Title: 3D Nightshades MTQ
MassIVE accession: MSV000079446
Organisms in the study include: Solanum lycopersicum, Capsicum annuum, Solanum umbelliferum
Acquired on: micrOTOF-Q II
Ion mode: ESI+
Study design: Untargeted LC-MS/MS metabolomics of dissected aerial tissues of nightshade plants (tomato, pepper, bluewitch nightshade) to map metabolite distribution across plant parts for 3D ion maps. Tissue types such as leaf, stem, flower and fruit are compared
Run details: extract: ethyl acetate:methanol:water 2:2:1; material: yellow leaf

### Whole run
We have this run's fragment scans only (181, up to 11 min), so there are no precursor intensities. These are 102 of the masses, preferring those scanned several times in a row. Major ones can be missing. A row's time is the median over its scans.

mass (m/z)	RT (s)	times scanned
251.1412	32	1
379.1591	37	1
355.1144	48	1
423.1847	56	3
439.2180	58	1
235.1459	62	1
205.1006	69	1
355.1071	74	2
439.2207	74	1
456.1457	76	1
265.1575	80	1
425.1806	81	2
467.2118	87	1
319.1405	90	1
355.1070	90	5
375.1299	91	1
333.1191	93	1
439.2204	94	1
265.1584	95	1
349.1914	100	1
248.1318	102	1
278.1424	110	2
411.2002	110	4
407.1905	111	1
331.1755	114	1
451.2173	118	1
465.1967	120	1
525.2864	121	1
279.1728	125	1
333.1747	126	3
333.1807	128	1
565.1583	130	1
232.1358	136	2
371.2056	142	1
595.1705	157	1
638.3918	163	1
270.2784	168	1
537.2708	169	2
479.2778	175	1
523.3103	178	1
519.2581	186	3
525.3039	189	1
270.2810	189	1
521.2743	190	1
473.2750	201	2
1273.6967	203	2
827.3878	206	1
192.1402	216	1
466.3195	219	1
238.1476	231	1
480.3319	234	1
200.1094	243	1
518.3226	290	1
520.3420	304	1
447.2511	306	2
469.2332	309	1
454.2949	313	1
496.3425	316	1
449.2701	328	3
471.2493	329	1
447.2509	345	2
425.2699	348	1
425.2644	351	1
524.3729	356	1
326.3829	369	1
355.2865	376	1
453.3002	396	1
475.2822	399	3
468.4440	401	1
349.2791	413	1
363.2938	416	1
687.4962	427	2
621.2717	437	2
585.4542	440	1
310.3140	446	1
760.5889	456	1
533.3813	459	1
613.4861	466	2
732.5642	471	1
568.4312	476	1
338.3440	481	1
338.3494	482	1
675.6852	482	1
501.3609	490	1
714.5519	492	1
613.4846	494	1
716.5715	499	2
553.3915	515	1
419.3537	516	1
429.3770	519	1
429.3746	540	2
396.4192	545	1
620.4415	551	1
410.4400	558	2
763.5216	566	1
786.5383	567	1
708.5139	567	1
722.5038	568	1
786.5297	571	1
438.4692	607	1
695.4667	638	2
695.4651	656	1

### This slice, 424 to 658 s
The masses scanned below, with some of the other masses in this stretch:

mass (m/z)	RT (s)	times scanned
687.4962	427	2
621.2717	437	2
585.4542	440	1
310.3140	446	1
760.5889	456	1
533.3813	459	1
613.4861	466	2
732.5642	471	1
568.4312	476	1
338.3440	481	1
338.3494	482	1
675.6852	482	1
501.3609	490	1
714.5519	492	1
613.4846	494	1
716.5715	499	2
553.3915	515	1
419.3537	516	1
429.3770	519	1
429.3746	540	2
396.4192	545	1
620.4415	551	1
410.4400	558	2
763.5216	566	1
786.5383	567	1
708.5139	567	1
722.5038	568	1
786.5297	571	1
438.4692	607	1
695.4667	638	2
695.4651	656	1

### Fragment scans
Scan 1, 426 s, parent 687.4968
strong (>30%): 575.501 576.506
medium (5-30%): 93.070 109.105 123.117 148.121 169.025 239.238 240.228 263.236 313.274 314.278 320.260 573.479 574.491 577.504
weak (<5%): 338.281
Tentatively CCCCCC=CCC=CCCCCCCCC(=O)OC(COC(=O)CCCCCCCCCCCCCCC)COP(=O)(O)OC or a related isomer (C38H71O8P, [M+H]+). Estimated probability 0.60. Class: Glycerophospholipids.
Fragment ions: 93.070 C7H9+ | 123.117 C9H15+ | 169.025 C4H10O5P+ | 239.238 C16H31O+ | 263.236 C18H31O+ | 313.274 C19H37O3+

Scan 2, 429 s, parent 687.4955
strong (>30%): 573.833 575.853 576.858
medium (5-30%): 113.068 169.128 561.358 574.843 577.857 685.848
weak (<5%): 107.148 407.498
Likely inorganic or metal-containing ion. Estimated probability 0.80.

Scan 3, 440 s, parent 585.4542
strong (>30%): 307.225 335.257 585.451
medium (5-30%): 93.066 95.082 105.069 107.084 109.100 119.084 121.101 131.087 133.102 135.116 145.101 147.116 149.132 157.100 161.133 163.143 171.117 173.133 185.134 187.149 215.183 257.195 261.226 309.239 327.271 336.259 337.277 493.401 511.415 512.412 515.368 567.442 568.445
Tentative composition C37H61O5+.
Fragment ions: 105.069 C8H9+ | 107.084 C8H11+ | 109.100 C8H13+ | 119.084 C9H11+ | 121.101 C9H13+ | 131.087 C10H11+ | 133.102 C10H13+ | 135.116 C10H15+ | 145.101 C11H13+ | 147.116 C11H15+ | 149.132 C11H17+ | 157.100 C12H13+ | 161.133 C12H17+ | 171.117 C13H15+ | 173.133 C13H17+ | 185.134 C14H17+ | 187.149 C14H19+ | 307.225 C19H31O3+ | 309.239 C19H33O3+ | 327.271 C23H35O+ | 335.257 C21H35O3+ | 337.277 C21H37O3+ | 493.401 C34H53O2+ (C3H8O3 lost) | 511.415 C34H55O3+ (C3H6O2 lost) | 515.368 C32H51O5+ (C5H10 lost) | 567.442 C37H59O4+ (H2O lost) | 585.451 precursor

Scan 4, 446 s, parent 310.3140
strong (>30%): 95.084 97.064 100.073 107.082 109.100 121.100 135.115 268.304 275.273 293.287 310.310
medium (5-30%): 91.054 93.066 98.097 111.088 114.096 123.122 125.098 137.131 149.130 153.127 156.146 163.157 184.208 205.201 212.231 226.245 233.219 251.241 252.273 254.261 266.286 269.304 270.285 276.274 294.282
Tentative composition C20H40NO+. A better scan would help confirm this. Estimated probability 0.69.
Fragment ions: 91.054 C7H7+ | 95.084 C7H11+ | 97.064 C6H9O+ | 98.097 C6H12N+ | 109.100 C8H13+ | 121.100 C9H13+ | 135.115 C10H15+ | 137.131 C10H17+ (C10H23NO lost) | 153.127 C10H17O+ (C10H23N lost) | 184.208 C12H26N+ (C8H14O lost) | 266.286 C18H36N+ (C2H4O lost) | 275.273 C20H35+ (H2O + NH3 lost) | 293.287 C20H37O+ (NH3 lost) | 294.282 C19H36NO+ (CH4 lost) | 310.310 precursor

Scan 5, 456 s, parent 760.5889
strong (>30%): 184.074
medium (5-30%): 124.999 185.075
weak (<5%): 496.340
Likely formula C42H82NO8P ([M+H]+, ion C42H83NO8P+). Estimated probability 0.97. Class: Glycerophospholipids.
Fragment ions: 124.999 C2H6O4P+

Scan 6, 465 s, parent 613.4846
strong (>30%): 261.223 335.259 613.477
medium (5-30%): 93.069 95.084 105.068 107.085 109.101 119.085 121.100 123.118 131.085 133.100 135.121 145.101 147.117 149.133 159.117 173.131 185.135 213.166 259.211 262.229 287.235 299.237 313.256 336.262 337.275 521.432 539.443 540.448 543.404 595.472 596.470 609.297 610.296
Likely formula C39H64O5 ([M+H]+, ion C39H65O5+). Estimated probability 0.91. Class: Glycerolipids.
Fragment ions: 93.069 C7H9+ | 95.084 C7H11+ | 105.068 C8H9+ | 107.085 C8H11+ | 109.101 C8H13+ | 119.085 C9H11+ | 121.100 C9H13+ | 123.118 C9H15+ | 131.085 C10H11+ | 133.100 C10H13+ | 145.101 C11H13+ | 147.117 C11H15+ | 149.133 C11H17+ | 159.117 C12H15+ | 173.131 C13H17+ | 213.166 C16H21+ | 261.223 C18H29O+ | 287.235 C20H31O+ | 299.237 C21H31O+ | 313.256 C22H33O+ | 335.259 C21H35O3+ | 337.275 C21H37O3+ | 521.432 C36H57O2+ (C3H8O3 lost) | 539.443 C36H59O3+ (C3H6O2 lost) | 543.404 C34H55O5+ (C5H10 lost) | 595.472 C39H63O4+ (H2O lost) | 613.477 precursor

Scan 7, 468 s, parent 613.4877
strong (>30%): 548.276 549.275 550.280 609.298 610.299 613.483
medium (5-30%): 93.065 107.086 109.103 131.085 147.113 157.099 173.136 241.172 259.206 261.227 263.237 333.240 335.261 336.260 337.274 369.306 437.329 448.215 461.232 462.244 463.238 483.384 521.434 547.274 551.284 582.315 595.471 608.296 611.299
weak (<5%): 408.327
Composition C39H65O5+; not identified further. A better scan would help confirm this. Much of the strong signal is not assigned to this ion.

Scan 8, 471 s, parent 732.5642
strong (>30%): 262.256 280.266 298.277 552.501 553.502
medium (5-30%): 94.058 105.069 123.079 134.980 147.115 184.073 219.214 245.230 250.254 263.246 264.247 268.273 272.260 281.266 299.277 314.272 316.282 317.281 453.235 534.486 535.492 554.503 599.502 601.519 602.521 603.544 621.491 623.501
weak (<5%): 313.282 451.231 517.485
Likely formula C40H77NO10 ([M+H]+, ion C40H78NO10+). Estimated probability 0.94. Class: Sphingolipids.
Fragment ions: 105.069 C8H9+ | 123.079 C8H11O+ | 147.115 C11H15+ | 250.254 C17H32N+ | 262.256 C18H32N+ | 272.260 C16H34NO2+ | 280.266 C18H34NO+ | 298.277 C18H36NO2+ | 314.272 C18H36NO3+ | 316.282 C18H38NO3+ | 317.281 C22H37O+ | 517.485 C31H65O5+ | 534.486 C34H64NO3+ (C6H14O7 lost) | 552.501 C34H66NO4+ (C6H12O6 lost) | 599.502 C39H67O4+ | 601.519 C39H69O4+ | 621.491 C34H69O9+ (C6H9NO lost)

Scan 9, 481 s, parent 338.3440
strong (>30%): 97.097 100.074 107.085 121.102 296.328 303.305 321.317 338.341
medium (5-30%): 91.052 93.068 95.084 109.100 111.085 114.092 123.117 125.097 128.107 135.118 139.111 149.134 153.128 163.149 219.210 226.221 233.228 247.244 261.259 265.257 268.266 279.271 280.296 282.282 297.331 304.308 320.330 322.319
Likely the lipid FA 22:1 amide (C22H43NO, [M+H]+). Estimated probability 0.76.
Fragment ions: 93.068 C7H9+ | 95.084 C7H11+ | 100.074 C5H10NO+ | 107.085 C8H11+ | 109.100 C8H13+ | 114.092 C6H12NO+ | 121.102 C9H13+ | 123.117 C9H15+ | 125.097 C8H13O+ | 128.107 C7H14NO+ | 135.118 C10H15+ | 139.111 C9H15O+ (C13H29N lost) | 149.134 C11H17+ | 153.128 C10H17O+ (C12H27N lost) | 163.149 C12H19+ | 261.259 C19H33+ | 268.266 C17H34NO+ (C5H10 lost) | 279.271 C19H35O+ (C3H9N lost) | 282.282 C18H36NO+ (C4H8 lost) | 296.328 C20H42N+ (C2H2O lost) | 303.305 C22H39+ (H2O + NH3 lost) | 320.330 C22H42N+ (H2O lost) | 321.317 C22H41O+ (NH3 lost) | 338.341 precursor

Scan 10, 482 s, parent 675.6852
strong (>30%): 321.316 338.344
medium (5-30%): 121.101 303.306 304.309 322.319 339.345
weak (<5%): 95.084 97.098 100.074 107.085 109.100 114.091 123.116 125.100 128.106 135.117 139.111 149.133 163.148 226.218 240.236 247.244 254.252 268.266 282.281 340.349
Comes out with scan 9, and the two masses fit one molecule, C22H43NO, as [M+H]+ there and [2M+H]+ here. So this ion is probably C44H87N2O2+.
Fragment ions: 109.100 C8H13+ | 114.091 C6H12NO+ | 121.101 C9H13+ | 135.117 C10H15+ | 303.306 C22H39+ | 321.316 C22H41O+ | 338.344 C22H44NO+

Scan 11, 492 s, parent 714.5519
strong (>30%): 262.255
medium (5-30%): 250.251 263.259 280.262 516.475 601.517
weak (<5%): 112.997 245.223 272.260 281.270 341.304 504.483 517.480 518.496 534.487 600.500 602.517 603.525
A weak lead: HexCer 34:2;O3, C40H75NO9, [M+H]+. Estimated probability 0.52.
Fragment ions: 250.251 C17H32N+ | 262.255 C18H32N+ | 280.262 C18H34NO+ | 504.483 C33H62NO2+ | 516.475 C34H62NO2+ (C6H14O7 lost) | 601.517 C39H69O4+

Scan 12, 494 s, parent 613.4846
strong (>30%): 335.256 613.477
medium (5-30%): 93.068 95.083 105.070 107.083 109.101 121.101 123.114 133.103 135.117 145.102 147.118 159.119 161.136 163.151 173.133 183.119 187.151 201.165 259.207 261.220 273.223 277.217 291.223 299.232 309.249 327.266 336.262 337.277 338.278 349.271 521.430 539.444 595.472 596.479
Tentative composition C39H65O5+.
Fragment ions: 105.070 C8H9+ | 109.101 C8H13+ | 121.101 C9H13+ | 135.117 C10H15+ | 145.102 C11H13+ | 147.118 C11H15+ | 173.133 C13H17+ | 183.119 C14H15+ | 201.165 C15H21+ | 259.207 C18H27O+ | 261.220 C18H29O+ | 273.223 C19H29O+ | 277.217 C18H29O2+ | 327.266 C23H35O+ | 335.256 C21H35O3+ | 337.277 C21H37O3+ | 349.271 C22H37O3+ | 521.430 C36H57O2+ (C3H8O3 lost) | 539.444 C36H59O3+ (C3H6O2 lost) | 595.472 C39H63O4+ (H2O lost) | 613.477 precursor

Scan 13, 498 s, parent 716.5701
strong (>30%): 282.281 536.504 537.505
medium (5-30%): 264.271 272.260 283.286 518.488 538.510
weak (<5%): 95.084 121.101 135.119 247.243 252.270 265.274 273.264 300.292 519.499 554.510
Likely formula C40H77NO9 ([M+H]+, ion C40H78NO9+). Estimated probability 0.98. Class: Sphingolipids.
Fragment ions: 121.101 C9H13+ | 264.271 C18H34N+ | 272.260 C16H34NO2+ | 282.281 C18H36NO+ | 518.488 C34H64NO2+ (C6H14O7 lost) | 536.504 C34H66NO3+ (C6H12O6 lost)

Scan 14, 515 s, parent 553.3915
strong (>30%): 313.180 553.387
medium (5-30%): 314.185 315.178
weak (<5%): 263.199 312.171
Likely formula C30H58O5S ([M+Na]+, ion C30H58NaO5S+). Estimated probability 0.71.
Possible structures for C30H58O5S [M+Na]+ (probability): Didodecyl 3,3'-sulphinylbispropionate, CCCCCCCCCCCCOC(=O)CC[S+]([O-])CCC(=O)OCCCCCCCCCCCC (37%) | something else (63%)

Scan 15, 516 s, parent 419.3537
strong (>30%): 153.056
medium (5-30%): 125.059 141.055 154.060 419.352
Likely formula C27H46O3 ([M+H]+, ion C27H47O3+). A better scan would help confirm this. Estimated probability 0.81.
Fragment ions: 125.059 C7H9O2+ | 141.055 C7H9O3+ | 153.056 C8H9O3+ | 419.352 precursor
Possible structures for C27H46O3 [M+H]+ (probability): CCCCCCCCCCCCCCCCCCCCC1=CC(=O)C=C(OC)C1=O (in silico) (7%) | COc1c(O)cc(O)cc1CCC(C)CCCC(C)CCCC(C)CCC=C(C)C (3%) | something else (90%)

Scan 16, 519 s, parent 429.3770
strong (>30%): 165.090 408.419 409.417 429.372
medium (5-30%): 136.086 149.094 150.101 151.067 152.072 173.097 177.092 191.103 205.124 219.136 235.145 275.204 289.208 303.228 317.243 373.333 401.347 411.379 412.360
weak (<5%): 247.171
Composition C29H49O2+; not identified further. A better scan would help confirm this.

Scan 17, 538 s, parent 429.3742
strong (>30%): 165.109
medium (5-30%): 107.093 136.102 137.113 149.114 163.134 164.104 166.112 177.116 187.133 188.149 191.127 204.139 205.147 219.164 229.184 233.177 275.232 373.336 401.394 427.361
Tentative composition C29H49O2+. A better scan would help confirm this. Much of the strong signal is not assigned to this ion.

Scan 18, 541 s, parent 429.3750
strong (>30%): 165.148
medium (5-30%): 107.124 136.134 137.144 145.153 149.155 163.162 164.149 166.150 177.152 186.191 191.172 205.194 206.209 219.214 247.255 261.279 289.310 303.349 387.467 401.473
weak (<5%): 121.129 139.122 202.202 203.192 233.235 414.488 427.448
Tentative composition C29H49O2+. A better scan would help confirm this. Much of the strong signal is not assigned to this ion.

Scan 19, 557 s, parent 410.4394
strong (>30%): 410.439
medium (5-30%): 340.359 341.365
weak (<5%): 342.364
Likely formula C27H55NO ([M+H]+, ion C27H56NO+). Estimated probability 0.89.
Fragment ions: 340.359 C22H46NO+ (C5H10 lost) | 410.439 precursor
Possible structures for C27H55NO [M+H]+ (probability): N-[(2R)-2-methylbutyl]docosanamide, CCCCCCCCCCCCCCCCCCCCCC(=O)NCC(C)CC (14%) | N-pentyldocosanamide, CCCCCCCCCCCCCCCCCCCCCC(=O)NCCCCC (8%) | CCCCCCCCCCCCCCCCCCCCCC(=O)NCCC(C)C (in silico) (4%) | something else (74%)

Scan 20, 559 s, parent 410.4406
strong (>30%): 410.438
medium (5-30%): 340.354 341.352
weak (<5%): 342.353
Likely formula C27H55NO ([M+H]+, ion C27H56NO+). A better scan would help confirm this. Estimated probability 0.81.
Fragment ions: 340.354 C22H46NO+ (C5H10 lost) | 410.438 precursor
Possible structures for C27H55NO [M+H]+ (probability): N-[(2R)-2-methylbutyl]docosanamide, CCCCCCCCCCCCCCCCCCCCCC(=O)NCC(C)CC (11%) | N-pentyldocosanamide, CCCCCCCCCCCCCCCCCCCCCC(=O)NCCCCC (6%) | CCCCCCCCCCCCCCCCCCCCCC(=O)NCCC(C)C (in silico) (3%) | something else (80%)

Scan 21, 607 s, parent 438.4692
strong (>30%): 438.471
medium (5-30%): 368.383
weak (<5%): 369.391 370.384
Tentative composition C29H60NO+. A better scan would help confirm this.

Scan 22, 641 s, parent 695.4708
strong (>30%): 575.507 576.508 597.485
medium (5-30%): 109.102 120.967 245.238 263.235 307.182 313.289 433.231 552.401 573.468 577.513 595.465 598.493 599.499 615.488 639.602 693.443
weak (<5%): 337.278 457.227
Likely formula C37H69O8P ([M+Na]+, ion C37H69NaO8P+). Estimated probability 0.93. Class: Glycerophospholipids.
Fragment ions: 109.102 C8H13+ | 120.967 C2H2O4P+ | 337.278 C21H37O3+ | 575.507 C35H68NaO4+ (C2HO4P lost) | 597.485 C37H66NaO4+ (H3PO4 lost) | 599.499 C37H68NaO4+ (HO4P lost)

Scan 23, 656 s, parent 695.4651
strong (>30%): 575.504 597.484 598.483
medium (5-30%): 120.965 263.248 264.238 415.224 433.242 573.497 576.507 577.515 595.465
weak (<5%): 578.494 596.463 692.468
Likely formula C37H69O8P ([M+Na]+, ion C37H69NaO8P+). Estimated probability 0.89. Class: Glycerophospholipids.
Fragment ions: 575.504 C35H68NaO4+ (C2HO4P lost) | 597.484 C37H66NaO4+ (H3PO4 lost)

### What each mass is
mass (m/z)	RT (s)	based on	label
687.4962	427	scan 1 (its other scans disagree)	tentatively CCCCCC=CCC=CCCCCCCCC(=O)OC(COC(=O)CCCCCCCCCCCCCCC)COP(=O)(O)OC or an isomer, C38H71O8P [M+H]+
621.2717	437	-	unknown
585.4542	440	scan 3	tentatively C37H61O5+
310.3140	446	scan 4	tentatively C20H40NO+
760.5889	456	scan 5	probably C42H82NO8P [M+H]+
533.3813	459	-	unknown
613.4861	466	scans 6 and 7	probably C39H64O5 [M+H]+
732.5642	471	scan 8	probably C40H77NO10 [M+H]+
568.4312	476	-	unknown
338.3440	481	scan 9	likely FA 22:1 amide, C22H43NO [M+H]+, usually a lab contaminant
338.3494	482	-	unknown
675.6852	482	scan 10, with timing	probably [2M+H]+ of the molecule that gives 338.3440 (likely FA 22:1 amide), usually a lab contaminant
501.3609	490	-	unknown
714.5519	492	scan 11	tentatively HexCer 34:2;O3, C40H75NO9 [M+H]+
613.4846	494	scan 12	tentatively C39H65O5+
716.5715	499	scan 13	probably C40H77NO9 [M+H]+
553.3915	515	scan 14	probably C30H58O5S [M+Na]+
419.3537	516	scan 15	probably C27H46O3 [M+H]+
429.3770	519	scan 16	probably C29H49O2+
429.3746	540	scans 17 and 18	tentatively C29H49O2+ (the spectrum may be mixed)
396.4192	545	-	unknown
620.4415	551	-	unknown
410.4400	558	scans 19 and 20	probably C27H55NO [M+H]+
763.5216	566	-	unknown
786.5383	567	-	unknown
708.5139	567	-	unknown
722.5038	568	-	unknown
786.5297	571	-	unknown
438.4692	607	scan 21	tentatively C29H60NO+
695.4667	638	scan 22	probably C37H69O8P [M+Na]+
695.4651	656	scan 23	probably C37H69O8P [M+Na]+

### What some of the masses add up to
- At 481 s, 2 masses probably come from one molecule, likely FA 22:1 amide (C22H43NO), usually a lab contaminant: 338.3440 [M+H]+ and 675.6852 [2M+H]+.